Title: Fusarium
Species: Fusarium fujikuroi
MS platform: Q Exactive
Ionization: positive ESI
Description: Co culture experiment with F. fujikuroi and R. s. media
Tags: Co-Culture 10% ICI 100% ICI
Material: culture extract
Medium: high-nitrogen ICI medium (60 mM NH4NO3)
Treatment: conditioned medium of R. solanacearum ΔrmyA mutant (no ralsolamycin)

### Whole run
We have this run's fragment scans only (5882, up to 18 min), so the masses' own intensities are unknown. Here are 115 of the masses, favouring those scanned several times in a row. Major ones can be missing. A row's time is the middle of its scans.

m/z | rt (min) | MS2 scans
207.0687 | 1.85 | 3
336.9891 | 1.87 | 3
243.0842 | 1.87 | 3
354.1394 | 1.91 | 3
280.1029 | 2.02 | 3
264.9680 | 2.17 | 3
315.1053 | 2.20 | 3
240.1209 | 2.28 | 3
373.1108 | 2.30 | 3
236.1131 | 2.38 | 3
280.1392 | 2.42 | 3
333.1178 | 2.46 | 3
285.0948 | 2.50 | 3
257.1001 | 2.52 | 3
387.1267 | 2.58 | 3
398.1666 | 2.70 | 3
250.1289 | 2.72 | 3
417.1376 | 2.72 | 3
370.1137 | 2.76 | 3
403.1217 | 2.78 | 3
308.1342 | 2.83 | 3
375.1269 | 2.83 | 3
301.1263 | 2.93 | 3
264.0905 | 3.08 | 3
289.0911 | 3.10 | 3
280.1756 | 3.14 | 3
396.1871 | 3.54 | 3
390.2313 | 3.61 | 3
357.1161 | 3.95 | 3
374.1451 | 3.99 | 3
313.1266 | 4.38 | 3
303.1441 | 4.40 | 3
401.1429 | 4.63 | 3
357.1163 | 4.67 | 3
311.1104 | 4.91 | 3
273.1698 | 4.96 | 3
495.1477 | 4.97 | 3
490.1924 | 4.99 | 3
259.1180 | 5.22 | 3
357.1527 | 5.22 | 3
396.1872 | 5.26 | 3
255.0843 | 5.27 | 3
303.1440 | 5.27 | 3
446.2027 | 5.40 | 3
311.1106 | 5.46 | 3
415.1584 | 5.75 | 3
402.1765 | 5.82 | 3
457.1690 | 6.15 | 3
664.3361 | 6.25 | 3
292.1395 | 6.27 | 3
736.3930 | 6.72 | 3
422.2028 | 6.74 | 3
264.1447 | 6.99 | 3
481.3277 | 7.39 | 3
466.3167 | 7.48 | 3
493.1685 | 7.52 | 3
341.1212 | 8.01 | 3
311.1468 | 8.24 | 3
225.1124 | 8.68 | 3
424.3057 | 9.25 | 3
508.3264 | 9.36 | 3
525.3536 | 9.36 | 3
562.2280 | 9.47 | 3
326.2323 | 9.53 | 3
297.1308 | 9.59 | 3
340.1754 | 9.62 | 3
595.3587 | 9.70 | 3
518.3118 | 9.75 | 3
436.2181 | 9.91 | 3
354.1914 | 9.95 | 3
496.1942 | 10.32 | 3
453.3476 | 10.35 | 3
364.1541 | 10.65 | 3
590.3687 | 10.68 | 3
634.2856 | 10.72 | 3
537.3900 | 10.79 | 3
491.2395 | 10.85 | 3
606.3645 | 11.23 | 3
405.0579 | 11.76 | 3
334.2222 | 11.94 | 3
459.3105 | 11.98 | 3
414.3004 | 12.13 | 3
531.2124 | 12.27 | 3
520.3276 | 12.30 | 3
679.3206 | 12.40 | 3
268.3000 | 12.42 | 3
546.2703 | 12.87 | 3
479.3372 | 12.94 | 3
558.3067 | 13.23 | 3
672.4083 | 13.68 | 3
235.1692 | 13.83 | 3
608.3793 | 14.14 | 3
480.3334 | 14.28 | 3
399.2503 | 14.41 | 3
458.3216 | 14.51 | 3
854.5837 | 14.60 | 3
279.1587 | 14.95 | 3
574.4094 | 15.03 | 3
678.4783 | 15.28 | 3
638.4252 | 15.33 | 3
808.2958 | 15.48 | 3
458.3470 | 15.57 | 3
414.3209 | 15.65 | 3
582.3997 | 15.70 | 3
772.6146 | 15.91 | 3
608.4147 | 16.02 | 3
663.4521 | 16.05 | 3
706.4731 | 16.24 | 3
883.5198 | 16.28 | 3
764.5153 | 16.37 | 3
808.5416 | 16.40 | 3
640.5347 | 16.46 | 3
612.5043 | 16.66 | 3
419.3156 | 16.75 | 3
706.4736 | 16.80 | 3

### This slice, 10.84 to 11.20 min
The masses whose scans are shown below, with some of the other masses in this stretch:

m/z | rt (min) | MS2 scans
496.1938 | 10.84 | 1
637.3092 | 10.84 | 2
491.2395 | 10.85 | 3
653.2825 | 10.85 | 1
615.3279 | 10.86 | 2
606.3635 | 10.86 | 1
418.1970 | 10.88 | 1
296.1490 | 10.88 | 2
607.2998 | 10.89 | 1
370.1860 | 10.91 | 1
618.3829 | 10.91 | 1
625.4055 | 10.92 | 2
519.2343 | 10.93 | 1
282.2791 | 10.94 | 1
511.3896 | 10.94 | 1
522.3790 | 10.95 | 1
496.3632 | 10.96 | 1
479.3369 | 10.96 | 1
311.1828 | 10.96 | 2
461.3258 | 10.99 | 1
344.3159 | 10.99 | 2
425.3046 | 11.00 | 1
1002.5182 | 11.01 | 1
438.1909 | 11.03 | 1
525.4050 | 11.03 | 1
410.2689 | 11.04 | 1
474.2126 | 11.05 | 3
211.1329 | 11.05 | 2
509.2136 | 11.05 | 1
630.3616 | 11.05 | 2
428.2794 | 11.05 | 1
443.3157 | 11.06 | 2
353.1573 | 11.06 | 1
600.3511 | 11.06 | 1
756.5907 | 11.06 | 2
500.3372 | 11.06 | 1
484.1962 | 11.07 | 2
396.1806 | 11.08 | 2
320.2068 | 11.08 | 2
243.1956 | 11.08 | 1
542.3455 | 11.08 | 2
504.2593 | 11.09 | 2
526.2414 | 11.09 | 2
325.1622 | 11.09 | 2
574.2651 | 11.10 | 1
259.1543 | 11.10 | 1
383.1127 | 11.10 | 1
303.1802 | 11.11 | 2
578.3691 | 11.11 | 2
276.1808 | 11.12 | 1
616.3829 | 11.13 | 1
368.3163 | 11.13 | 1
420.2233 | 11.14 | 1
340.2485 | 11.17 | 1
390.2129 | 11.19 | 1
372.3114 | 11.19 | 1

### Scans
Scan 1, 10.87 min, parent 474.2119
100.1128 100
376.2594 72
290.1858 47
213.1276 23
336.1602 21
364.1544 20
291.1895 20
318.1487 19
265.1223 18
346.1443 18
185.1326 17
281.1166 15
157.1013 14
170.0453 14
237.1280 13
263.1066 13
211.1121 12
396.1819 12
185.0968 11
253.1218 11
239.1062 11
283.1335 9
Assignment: Tentative composition C25H32NO8+.
Annotated peaks: 396.1819: C23H26NO5+ (C2H6O3 lost); 364.1544: C22H22NO4+; 346.1443: C22H20NO3+; 336.1602: C21H22NO3+; 318.1487: C18H22O5+•; 283.1335: C18H19O3+; 281.1166: C18H17O3+; 265.1223: C18H17O2+; 263.1066: C18H15O2+; 253.1218: C17H17O2+; 239.1062: C16H15O2+; 237.1280: C17H17O+; 213.1276: C15H17O+; 211.1121: C15H15O+; 185.1326: C14H17+; 185.0968: C13H13O+; 170.0453: C7H8NO4+; 157.1013: C12H13+; 100.1128: C6H14N+

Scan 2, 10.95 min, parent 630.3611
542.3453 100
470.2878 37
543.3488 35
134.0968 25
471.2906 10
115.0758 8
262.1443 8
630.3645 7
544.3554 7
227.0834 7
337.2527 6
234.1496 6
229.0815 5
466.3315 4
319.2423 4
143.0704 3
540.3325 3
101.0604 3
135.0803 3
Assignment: Tentative composition C33H53NNaO9+. This ion alone may not settle the call.
Annotated peaks: 630.3645: C33H53NNaO9+ precursor; 542.3453: C30H49NNaO6+ (C3H4O3 lost); 470.2878: C26H41NNaO5+; 262.1443: C15H20NO3+; 234.1496: C14H20NO2+; 134.0968: C9H12N+; 115.0758: C6H11O2+

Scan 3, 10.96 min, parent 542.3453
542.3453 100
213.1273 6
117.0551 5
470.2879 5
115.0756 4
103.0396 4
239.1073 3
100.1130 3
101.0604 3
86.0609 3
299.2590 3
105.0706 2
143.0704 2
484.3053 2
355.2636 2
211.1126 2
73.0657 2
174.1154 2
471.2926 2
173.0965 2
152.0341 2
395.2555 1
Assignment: By mass alone: 117.0551 C5H9O3+, 105.0706 C8H9+, 103.0396 C4H7O3+, 101.0604 C5H9O2+, 100.1130 C6H14N+, 86.0609 C4H8NO+, 73.0657 C4H9O+.

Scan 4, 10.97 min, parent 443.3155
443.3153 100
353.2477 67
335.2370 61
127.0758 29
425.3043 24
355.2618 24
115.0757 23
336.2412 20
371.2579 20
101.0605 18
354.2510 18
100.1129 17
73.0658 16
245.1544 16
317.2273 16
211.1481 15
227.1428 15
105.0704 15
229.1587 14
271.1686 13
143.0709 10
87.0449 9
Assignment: Tentative composition C28H43O4+.
Annotated peaks: 443.3153: C28H43O4+ precursor; 425.3043: C28H41O3+ (H2O lost); 371.2579: C24H35O3+ (C4H8O lost); 353.2477: C24H33O2+ (C4H10O2 lost); 271.1686: C18H23O2+; 245.1544: C16H21O2+; 229.1587: C16H21O+; 227.1428: C16H19O+; 211.1481: C16H19+; 127.0758: C7H11O2+; 115.0757: C6H11O2+; 105.0704: C8H9+; 101.0605: C5H9O2+; 87.0449: C4H7O2+; 73.0658: C4H9O+

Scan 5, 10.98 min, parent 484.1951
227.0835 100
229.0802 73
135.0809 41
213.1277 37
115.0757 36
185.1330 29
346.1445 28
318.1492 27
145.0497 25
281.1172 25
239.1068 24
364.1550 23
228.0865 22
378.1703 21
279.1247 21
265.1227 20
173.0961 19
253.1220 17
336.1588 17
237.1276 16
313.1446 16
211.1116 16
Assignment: C26H30NO8+; most likely C26H29NO8 as [M+H]+. No structure assigned.
Annotated peaks: 378.1703: C23H24NO4+; 364.1550: C22H22NO4+; 346.1445: C22H20NO3+; 336.1588: C21H22NO3+; 318.1492: C21H20NO2+; 313.1446: C19H21O4+; 281.1172: C18H17O3+; 279.1247: C15H19O5+; 265.1227: C18H17O2+; 253.1220: C17H17O2+; 239.1068: C16H15O2+; 237.1276: C17H17O+; 213.1277: C15H17O+; 211.1116: C15H15O+; 185.1330: C14H17+; 173.0961: C12H13O+; 145.0497: C6H9O4+; 135.0809: C9H11O+; 115.0757: C6H11O2+

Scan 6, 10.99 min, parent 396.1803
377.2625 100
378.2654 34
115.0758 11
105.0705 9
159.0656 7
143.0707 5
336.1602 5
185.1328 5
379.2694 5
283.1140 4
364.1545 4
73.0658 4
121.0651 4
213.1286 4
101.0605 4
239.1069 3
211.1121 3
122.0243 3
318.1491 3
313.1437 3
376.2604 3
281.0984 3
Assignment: Tentative composition C23H26NO5+. Some main peaks are unassigned, so the spectrum may be mixed.

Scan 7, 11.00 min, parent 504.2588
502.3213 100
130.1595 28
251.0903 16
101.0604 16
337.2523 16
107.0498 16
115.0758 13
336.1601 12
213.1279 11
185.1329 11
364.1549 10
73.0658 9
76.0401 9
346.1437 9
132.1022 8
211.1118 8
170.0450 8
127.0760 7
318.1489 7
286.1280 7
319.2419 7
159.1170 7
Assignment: C27H38NO8+; most likely C27H37NO8 as [M+H]+. No structure assigned. A better scan would help confirm this.
Annotated peaks: 337.2523: C24H33O+; 336.1601: C18H24O6+•; 319.2419: C24H31+; 286.1280: C13H20NO6+; 213.1279: C15H17O+; 211.1118: C15H15O+; 185.1329: C14H17+; 170.0450: C7H8NO4+; 159.1170: C12H15+; 132.1022: C6H14NO2+; 130.1595: C8H20N+; 127.0760: C7H11O2+; 115.0758: C6H11O2+; 107.0498: C7H7O+; 101.0604: C5H9O2+; 76.0401: C2H6NO2+; 73.0658: C4H9O+

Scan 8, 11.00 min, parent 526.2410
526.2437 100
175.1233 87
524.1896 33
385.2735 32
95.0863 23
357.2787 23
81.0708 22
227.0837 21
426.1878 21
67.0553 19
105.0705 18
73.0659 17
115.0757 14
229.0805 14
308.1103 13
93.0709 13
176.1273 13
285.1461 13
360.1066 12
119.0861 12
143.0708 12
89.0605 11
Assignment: Elutes with scan 7, and together they fit one molecule, C27H37NO8, as [M+H]+ there and [M+Na]+ here. That would make the ion C27H37NNaO8+.
Annotated peaks: 526.2437: C27H37NNaO8+ precursor; 426.1878: C22H29NNaO6+; 385.2735: C25H37O3+; 360.1066: C16H19NNaO7+; 357.2787: C24H37O2+; 308.1103: C13H19NNaO6+; 285.1461: C16H22NaO3+; 119.0861: C9H11+; 115.0757: C6H11O2+; 105.0705: C8H9+; 95.0863: C7H11+; 93.0709: C7H9+; 81.0708: C6H9+; 73.0659: C4H9O+; 67.0553: C5H7+
Candidates for C27H37NO8 [M+Na]+, with the chance of each: Lankacidinol A, CC(=O)OC1C=CC(C)=CCC(O)C=CC(C)=CC(NC(=O)C(C)O)C2(C)C(=O)OC(C1)C(C)C2=O 37%; none of these 63%

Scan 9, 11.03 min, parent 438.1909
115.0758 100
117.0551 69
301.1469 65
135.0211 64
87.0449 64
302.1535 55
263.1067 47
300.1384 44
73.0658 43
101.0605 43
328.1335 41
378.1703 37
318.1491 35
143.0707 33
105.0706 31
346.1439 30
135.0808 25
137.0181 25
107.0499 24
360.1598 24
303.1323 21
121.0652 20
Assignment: C25H28NO6+; most likely C25H27NO6 as [M+H]+. No structure assigned. A better scan would help confirm this.
Annotated peaks: 378.1703: C23H24NO4+ (C2H4O2 lost); 360.1598: C23H22NO3+ (C2H6O3 lost); 346.1439: C22H20NO3+ (C3H8O3 lost); 328.1335: C22H18NO2+; 318.1491: C21H20NO2+; 302.1535: C21H20NO+; 301.1469: C21H19NO+•; 300.1384: C21H18NO+; 263.1067: C18H15O2+; 135.0808: C9H11O+; 121.0652: C8H9O+; 117.0551: C5H9O3+; 115.0758: C6H11O2+; 107.0499: C7H7O+; 105.0706: C8H9+; 101.0605: C5H9O2+; 87.0449: C4H7O2+; 73.0658: C4H9O+

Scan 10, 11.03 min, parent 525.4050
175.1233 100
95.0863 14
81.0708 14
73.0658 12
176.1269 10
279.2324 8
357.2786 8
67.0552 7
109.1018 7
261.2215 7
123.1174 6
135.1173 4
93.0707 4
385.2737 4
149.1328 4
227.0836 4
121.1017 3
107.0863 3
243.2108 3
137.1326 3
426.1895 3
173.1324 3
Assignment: By mass alone: 123.1174 C9H15+, 109.1018 C8H13+, 95.0863 C7H11+, 81.0708 C6H9+, 73.0658 C4H9O+, 67.0552 C5H7+. Candidate ion formulas, none certain: C33H53N2O3+, score 0.37.

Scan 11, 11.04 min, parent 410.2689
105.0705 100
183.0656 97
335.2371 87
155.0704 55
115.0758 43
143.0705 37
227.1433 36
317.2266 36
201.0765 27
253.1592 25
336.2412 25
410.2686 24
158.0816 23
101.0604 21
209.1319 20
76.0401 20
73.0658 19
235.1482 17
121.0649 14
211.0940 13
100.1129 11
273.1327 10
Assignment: Tentative composition C26H36NO3+. Possibly formed in the source.
Annotated peaks: 410.2686: C26H36NO3+ precursor; 335.2371: C24H31O+ (C2H5NO2 lost); 317.2266: C24H29+ (C2H7NO3 lost); 253.1592: C18H21O+; 235.1482: C18H19+; 227.1433: C16H19O+; 209.1319: C16H17+; 158.0816: C7H12NO3+; 155.0704: C8H11O3+; 121.0649: C8H9O+; 115.0758: C6H11O2+; 105.0705: C8H9+; 101.0604: C5H9O2+; 100.1129: C6H14N+; 76.0401: C2H6NO2+; 73.0658: C4H9O+

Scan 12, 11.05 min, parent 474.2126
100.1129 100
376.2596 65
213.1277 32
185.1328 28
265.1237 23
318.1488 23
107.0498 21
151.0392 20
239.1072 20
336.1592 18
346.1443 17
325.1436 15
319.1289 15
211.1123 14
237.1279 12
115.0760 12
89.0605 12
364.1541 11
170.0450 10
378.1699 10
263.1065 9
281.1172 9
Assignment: Composition C25H32NO8+; not identified further. This ion alone may not settle the call.
Annotated peaks: 378.1699: C23H24NO4+; 364.1541: C22H22NO4+; 346.1443: C22H20NO3+; 336.1592: C21H22NO3+; 325.1436: C20H21O4+; 319.1289: C13H21NO8+•; 318.1488: C18H22O5+•; 281.1172: C18H17O3+; 265.1237: C18H17O2+; 263.1065: C18H15O2+; 239.1072: C16H15O2+; 237.1279: C17H17O+; 213.1277: C15H17O+; 211.1123: C15H15O+; 185.1328: C14H17+; 170.0450: C7H8NO4+; 151.0392: C8H7O3+; 115.0760: C6H11O2+; 107.0498: C7H7O+; 100.1129: C6H14N+; 89.0605: C4H9O2+

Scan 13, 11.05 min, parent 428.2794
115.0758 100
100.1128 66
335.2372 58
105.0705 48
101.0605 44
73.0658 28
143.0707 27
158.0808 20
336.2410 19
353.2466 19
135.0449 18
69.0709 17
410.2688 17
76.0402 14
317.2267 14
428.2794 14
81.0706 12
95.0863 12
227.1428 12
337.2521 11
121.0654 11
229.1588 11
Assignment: Tentative composition C26H38NO4+. Class: Steroids and steroid derivatives. Possibly formed in the source.
Annotated peaks: 428.2794: C26H38NO4+ precursor; 410.2688: C26H36NO3+ (H2O lost); 353.2466: C24H33O2+ (C2H5NO2 lost); 337.2521: C24H33O+ (C2H5NO3 lost); 335.2372: C24H31O+ (C2H7NO3 lost); 317.2267: C24H29+; 229.1588: C16H21O+; 227.1428: C16H19O+; 158.0808: C7H12NO3+; 135.0449: C8H7O2+; 121.0654: C8H9O+; 115.0758: C6H11O2+; 105.0705: C8H9+; 101.0605: C5H9O2+; 100.1128: C6H14N+; 95.0863: C7H11+; 81.0706: C6H9+; 76.0402: C2H6NO2+; 73.0658: C4H9O+; 69.0709: C5H9+

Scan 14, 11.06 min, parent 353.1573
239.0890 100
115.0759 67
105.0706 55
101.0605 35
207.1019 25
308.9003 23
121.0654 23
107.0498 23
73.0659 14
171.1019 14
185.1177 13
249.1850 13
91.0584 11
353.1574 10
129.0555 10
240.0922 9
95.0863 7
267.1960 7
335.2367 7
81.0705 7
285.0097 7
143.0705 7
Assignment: C16H26NaO7+; most likely C16H26O7 as [M+Na]+. No structure assigned. This ion alone may not settle the call.
Annotated peaks: 353.1574: C16H26NaO7+ precursor; 239.0890: C10H16NaO5+; 207.1019: C12H15O3+; 185.1177: C10H17O3+; 171.1019: C9H15O3+; 129.0555: C6H9O3+; 121.0654: C8H9O+; 115.0759: C6H11O2+; 107.0498: C7H7O+; 105.0706: C8H9+; 101.0605: C5H9O2+; 95.0863: C7H11+; 81.0705: C6H9+; 73.0659: C4H9O+

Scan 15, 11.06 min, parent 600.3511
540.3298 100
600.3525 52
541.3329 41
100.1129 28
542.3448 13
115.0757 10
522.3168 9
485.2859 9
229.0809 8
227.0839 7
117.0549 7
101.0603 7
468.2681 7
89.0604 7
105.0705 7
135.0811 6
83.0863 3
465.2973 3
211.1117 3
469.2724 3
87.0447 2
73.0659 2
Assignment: C32H51NNaO8+; most likely C32H51NO8 as [M+Na]+. No structure assigned. This ion alone may not settle the call.
Annotated peaks: 600.3525: C32H51NNaO8+ precursor; 542.3448: C30H49NNaO6+ (C2H2O2 lost); 540.3298: C30H47NNaO6+ (C2H4O2 lost); 135.0811: C9H11O+; 117.0549: C5H9O3+; 115.0757: C6H11O2+; 105.0705: C8H9+; 101.0603: C5H9O2+; 100.1129: C6H14N+

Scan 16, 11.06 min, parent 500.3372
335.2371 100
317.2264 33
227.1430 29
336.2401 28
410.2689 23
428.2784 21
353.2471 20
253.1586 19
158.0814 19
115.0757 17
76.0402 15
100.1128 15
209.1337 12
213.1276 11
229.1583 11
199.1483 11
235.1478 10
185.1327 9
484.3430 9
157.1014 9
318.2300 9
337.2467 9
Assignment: By mass alone: 157.1014 C12H13+, 100.1128 C6H14N+, 76.0402 C2H6NO2+.

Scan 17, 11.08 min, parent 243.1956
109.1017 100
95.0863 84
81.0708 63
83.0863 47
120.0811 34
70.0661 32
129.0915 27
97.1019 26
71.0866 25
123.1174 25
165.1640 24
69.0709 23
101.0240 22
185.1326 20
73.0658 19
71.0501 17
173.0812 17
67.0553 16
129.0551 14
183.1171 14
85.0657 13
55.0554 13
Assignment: By mass alone: 165.1640 C12H21+, 123.1174 C9H15+, 109.1017 C8H13+, 101.0240 C4H5O3+, 97.1019 C7H13+, 95.0863 C7H11+, 85.0657 C5H9O+, 83.0863 C6H11+, 81.0708 C6H9+, 73.0658 C4H9O+, 71.0866 C5H11+, 71.0501 C4H7O+, 69.0709 C5H9+, 67.0553 C5H7+, 55.0554 C4H7+.

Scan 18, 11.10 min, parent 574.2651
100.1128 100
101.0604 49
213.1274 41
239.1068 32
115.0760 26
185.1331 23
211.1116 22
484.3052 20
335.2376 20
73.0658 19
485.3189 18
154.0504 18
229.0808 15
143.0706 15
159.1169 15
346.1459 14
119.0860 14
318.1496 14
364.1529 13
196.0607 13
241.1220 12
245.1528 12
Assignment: By mass alone: 159.1169 C12H15+, 119.0860 C9H11+, 100.1128 C6H14N+, 73.0658 C4H9O+. Candidate ion formulas, none certain: C30H40NO10+, score 0.32; C27H44NO10S+, score 0.13.

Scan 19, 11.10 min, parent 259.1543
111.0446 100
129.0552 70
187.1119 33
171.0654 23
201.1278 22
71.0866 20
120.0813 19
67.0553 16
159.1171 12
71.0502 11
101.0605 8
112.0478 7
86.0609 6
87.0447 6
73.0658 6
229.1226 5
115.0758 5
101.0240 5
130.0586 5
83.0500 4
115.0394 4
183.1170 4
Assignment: Candidate ion formulas, none certain: C13H23O5+, score 0.56. Top candidate: [M+H]+ of C13H22O5. Assuming C13H23O5+: fragments: 187.1119 C13H15O+, 171.0654 C8H11O4+, 159.1171 C12H15+, 129.0552 C6H9O3+, 115.0758 C6H11O2+, 111.0446 C6H7O2+, 101.0605 C5H9O2+, 101.0240 C4H5O3+, 87.0447 C4H7O2+, 83.0500 C5H7O+, 73.0658 C4H9O+, 71.0866 C5H11+, 71.0502 C4H7O+, 67.0553 C5H7+.

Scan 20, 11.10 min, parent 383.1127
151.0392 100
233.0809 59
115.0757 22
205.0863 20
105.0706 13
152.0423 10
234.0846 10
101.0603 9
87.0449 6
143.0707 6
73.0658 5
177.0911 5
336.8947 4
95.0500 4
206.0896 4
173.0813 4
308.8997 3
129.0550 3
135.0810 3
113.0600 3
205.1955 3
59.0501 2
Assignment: C21H19O7+; most likely C21H18O7 as [M+H]+. No structure assigned.
Annotated peaks: 233.0809: C13H13O4+; 205.0863: C12H13O3+; 177.0911: C11H13O2+; 151.0392: C8H7O3+; 115.0757: C6H11O2+; 105.0706: C8H9+; 101.0603: C5H9O2+; 95.0500: C6H7O+; 87.0449: C4H7O2+; 73.0658: C4H9O+
Candidates, with the chance of each: mitorubrin, CC=CC1=CC2=CC(=O)C(C)(OC(=O)c3c(C)cc(O)cc3O)C(=O)C2=CO1 as [M+H]+ 31%; Talaraculone F, Cc1cc(O)cc(O)c1C(=O)OC1C2=COC(C=CCO)=CC2=CC(=O)C1(C)O as [M+H-H2O]+ 6%; Purpurquinone C, CC=CC1=CC2=CC(=O)C(C)(OC(=O)c3c(C)cc(O)cc3O)C(=O)C2(O)CO1 as [M+H-H2O]+ 5%; none of these 58%

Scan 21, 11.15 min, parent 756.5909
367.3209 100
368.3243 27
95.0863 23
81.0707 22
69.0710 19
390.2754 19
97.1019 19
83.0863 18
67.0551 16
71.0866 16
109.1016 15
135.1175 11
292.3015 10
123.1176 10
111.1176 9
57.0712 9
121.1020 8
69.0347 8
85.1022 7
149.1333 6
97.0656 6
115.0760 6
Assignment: C43H83NO7P+; most likely C43H82NO7P as [M+H]+. No structure assigned. Class: Glycerophospholipids.
Annotated peaks: 390.2754: C24H38O4+•; 367.3209: C23H43O3+; 292.3015: C20H38N+; 149.1333: C11H17+; 135.1175: C10H15+; 123.1176: C9H15+; 121.1020: C9H13+; 115.0760: C6H11O2+; 111.1176: C8H15+; 109.1016: C8H13+; 97.1019: C7H13+; 97.0656: C6H9O+; 95.0863: C7H11+; 85.1022: C6H13+; 83.0863: C6H11+; 81.0707: C6H9+; 71.0866: C5H11+; 69.0710: C5H9+; 69.0347: C4H5O+; 67.0551: C5H7+; 57.0712: C4H9+

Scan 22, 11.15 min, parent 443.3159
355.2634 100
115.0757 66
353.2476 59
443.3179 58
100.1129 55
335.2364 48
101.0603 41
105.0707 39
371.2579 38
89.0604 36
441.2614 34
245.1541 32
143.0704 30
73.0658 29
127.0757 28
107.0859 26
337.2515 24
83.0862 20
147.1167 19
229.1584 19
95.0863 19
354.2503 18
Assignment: Composition C28H43O4+; not identified further. Class: Steroids and steroid derivatives.
Annotated peaks: 443.3179: C28H43O4+ precursor; 371.2579: C24H35O3+ (C4H8O lost); 355.2634: C24H35O2+ (C4H8O2 lost); 353.2476: C24H33O2+ (C4H10O2 lost); 245.1541: C16H21O2+; 229.1584: C16H21O+; 147.1167: C11H15+; 127.0757: C7H11O2+; 115.0757: C6H11O2+; 107.0859: C8H11+; 105.0707: C8H9+; 101.0603: C5H9O2+; 95.0863: C7H11+; 83.0862: C6H11+; 73.0658: C4H9O+
Candidates for C28H46O6 [M+H-2H2O]+, with the chance of each: CC(CCC(=O)OCC=CCO)C1CCC2C3C(O)CC4CC(O)CCC4(C)C3CC(O)C12C 14%; none of these 86%

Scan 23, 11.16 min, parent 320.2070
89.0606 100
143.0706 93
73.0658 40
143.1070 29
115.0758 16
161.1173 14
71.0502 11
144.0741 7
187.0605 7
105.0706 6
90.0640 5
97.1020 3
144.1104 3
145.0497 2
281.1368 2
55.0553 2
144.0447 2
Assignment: C15H30NO6+; most likely C15H26O6 as [M+NH4]+. No structure assigned.
Annotated peaks: 161.1173: C8H17O3+; 143.1070: C8H15O2+; 115.0758: C6H11O2+; 105.0706: C8H9+; 89.0606: C4H9O2+; 73.0658: C4H9O+; 71.0502: C4H7O+

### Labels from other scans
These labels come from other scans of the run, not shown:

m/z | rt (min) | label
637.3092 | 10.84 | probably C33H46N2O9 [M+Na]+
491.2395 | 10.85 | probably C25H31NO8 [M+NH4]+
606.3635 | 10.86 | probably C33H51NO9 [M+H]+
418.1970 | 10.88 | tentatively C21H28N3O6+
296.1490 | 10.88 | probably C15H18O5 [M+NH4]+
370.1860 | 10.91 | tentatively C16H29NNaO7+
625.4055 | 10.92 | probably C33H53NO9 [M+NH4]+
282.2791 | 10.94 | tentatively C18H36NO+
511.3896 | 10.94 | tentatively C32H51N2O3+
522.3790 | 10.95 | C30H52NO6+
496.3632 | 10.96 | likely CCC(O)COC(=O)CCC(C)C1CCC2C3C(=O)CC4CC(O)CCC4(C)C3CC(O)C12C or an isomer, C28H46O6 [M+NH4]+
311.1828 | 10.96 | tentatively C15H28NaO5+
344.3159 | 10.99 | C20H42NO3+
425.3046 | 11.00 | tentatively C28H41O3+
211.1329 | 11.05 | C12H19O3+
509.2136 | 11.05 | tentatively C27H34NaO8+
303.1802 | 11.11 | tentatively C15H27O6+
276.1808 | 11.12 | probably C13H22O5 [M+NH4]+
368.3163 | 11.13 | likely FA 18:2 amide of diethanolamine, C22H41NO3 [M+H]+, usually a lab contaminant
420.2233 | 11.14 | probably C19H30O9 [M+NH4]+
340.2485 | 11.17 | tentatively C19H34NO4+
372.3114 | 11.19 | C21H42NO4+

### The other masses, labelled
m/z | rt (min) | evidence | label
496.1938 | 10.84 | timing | probably [M+Na]+ of the molecule that gives 491.2395 (C25H31NO8)
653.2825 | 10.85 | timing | probably [M+K]+ of the molecule that gives 637.3092 (C33H46N2O9)
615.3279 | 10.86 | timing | probably [M+H]+ of the molecule that gives 637.3092 (C33H46N2O9)
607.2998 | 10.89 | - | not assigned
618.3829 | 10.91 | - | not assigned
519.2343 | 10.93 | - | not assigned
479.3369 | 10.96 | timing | probably [M+H]+ of the molecule that gives 496.3632 (C28H46O6)
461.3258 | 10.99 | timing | probably [M+H-H2O]+ of the molecule that gives 496.3632 (C28H46O6)
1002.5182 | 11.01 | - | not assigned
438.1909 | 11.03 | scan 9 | probably C25H27NO6 [M+H]+
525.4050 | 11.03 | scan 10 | not assigned
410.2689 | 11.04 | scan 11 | tentatively C26H36NO3+
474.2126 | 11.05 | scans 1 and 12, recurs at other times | tentatively C25H32NO8+ (perhaps background, or a peak's tail)
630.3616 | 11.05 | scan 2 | tentatively C33H53NNaO9+
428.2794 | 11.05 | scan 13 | tentatively C26H38NO4+
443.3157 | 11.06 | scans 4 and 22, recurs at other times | tentatively C28H43O4+ (perhaps background, or a peak's tail)
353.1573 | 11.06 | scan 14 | probably C16H26O7 [M+Na]+
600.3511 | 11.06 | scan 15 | probably C32H51NO8 [M+Na]+
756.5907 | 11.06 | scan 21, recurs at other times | probably C43H82NO7P [M+H]+ (perhaps background, or a peak's tail)
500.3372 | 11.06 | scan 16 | not assigned
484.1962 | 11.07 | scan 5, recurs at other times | probably C26H29NO8 [M+H]+ (perhaps background, or a peak's tail)
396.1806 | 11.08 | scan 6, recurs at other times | tentatively C23H26NO5+ (the spectrum may be mixed) (perhaps background, or a peak's tail)
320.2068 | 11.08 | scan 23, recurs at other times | probably C15H26O6 [M+NH4]+ (perhaps background, or a peak's tail)
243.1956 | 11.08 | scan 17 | not assigned
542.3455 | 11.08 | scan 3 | not assigned
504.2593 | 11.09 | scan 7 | probably C27H37NO8 [M+H]+
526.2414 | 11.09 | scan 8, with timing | probably [M+Na]+ of the molecule that gives 504.2593 (C27H37NO8)
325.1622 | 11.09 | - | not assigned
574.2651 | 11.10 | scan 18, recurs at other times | not assigned (perhaps background, or a peak's tail)
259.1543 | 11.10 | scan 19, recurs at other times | not assigned (perhaps background, or a peak's tail)
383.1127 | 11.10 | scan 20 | probably C21H18O7 [M+H]+
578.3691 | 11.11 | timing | probably [M+H]+ of the molecule that gives 600.3511 (C32H51NO8)
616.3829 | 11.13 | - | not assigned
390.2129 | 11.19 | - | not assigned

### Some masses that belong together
- At 10.84 min, 3 masses probably come from one molecule, C33H46N2O9: 637.3092 [M+Na]+, 615.3279 [M+H]+ and 653.2825 [M+K]+.
- At 10.85 min, 2 masses probably come from one molecule, C25H31NO8: 491.2395 [M+NH4]+ and 496.1938 [M+Na]+.
- At 10.96 min, 3 masses probably come from one molecule, likely CCC(O)COC(=O)CCC(C)C1CCC2C3C(=O)CC4CC(O)CCC4(C)C3CC(O)C12C or an isomer (C28H46O6): 496.3632 [M+NH4]+, 479.3369 [M+H]+ and 461.3258 [M+H-H2O]+.
- At 11.06 min, 2 masses probably come from one molecule, C32H51NO8: 600.3511 [M+Na]+ and 578.3691 [M+H]+.
- At 11.09 min, 2 masses probably come from one molecule, C27H37NO8: 504.2593 [M+H]+ and 526.2414 [M+Na]+.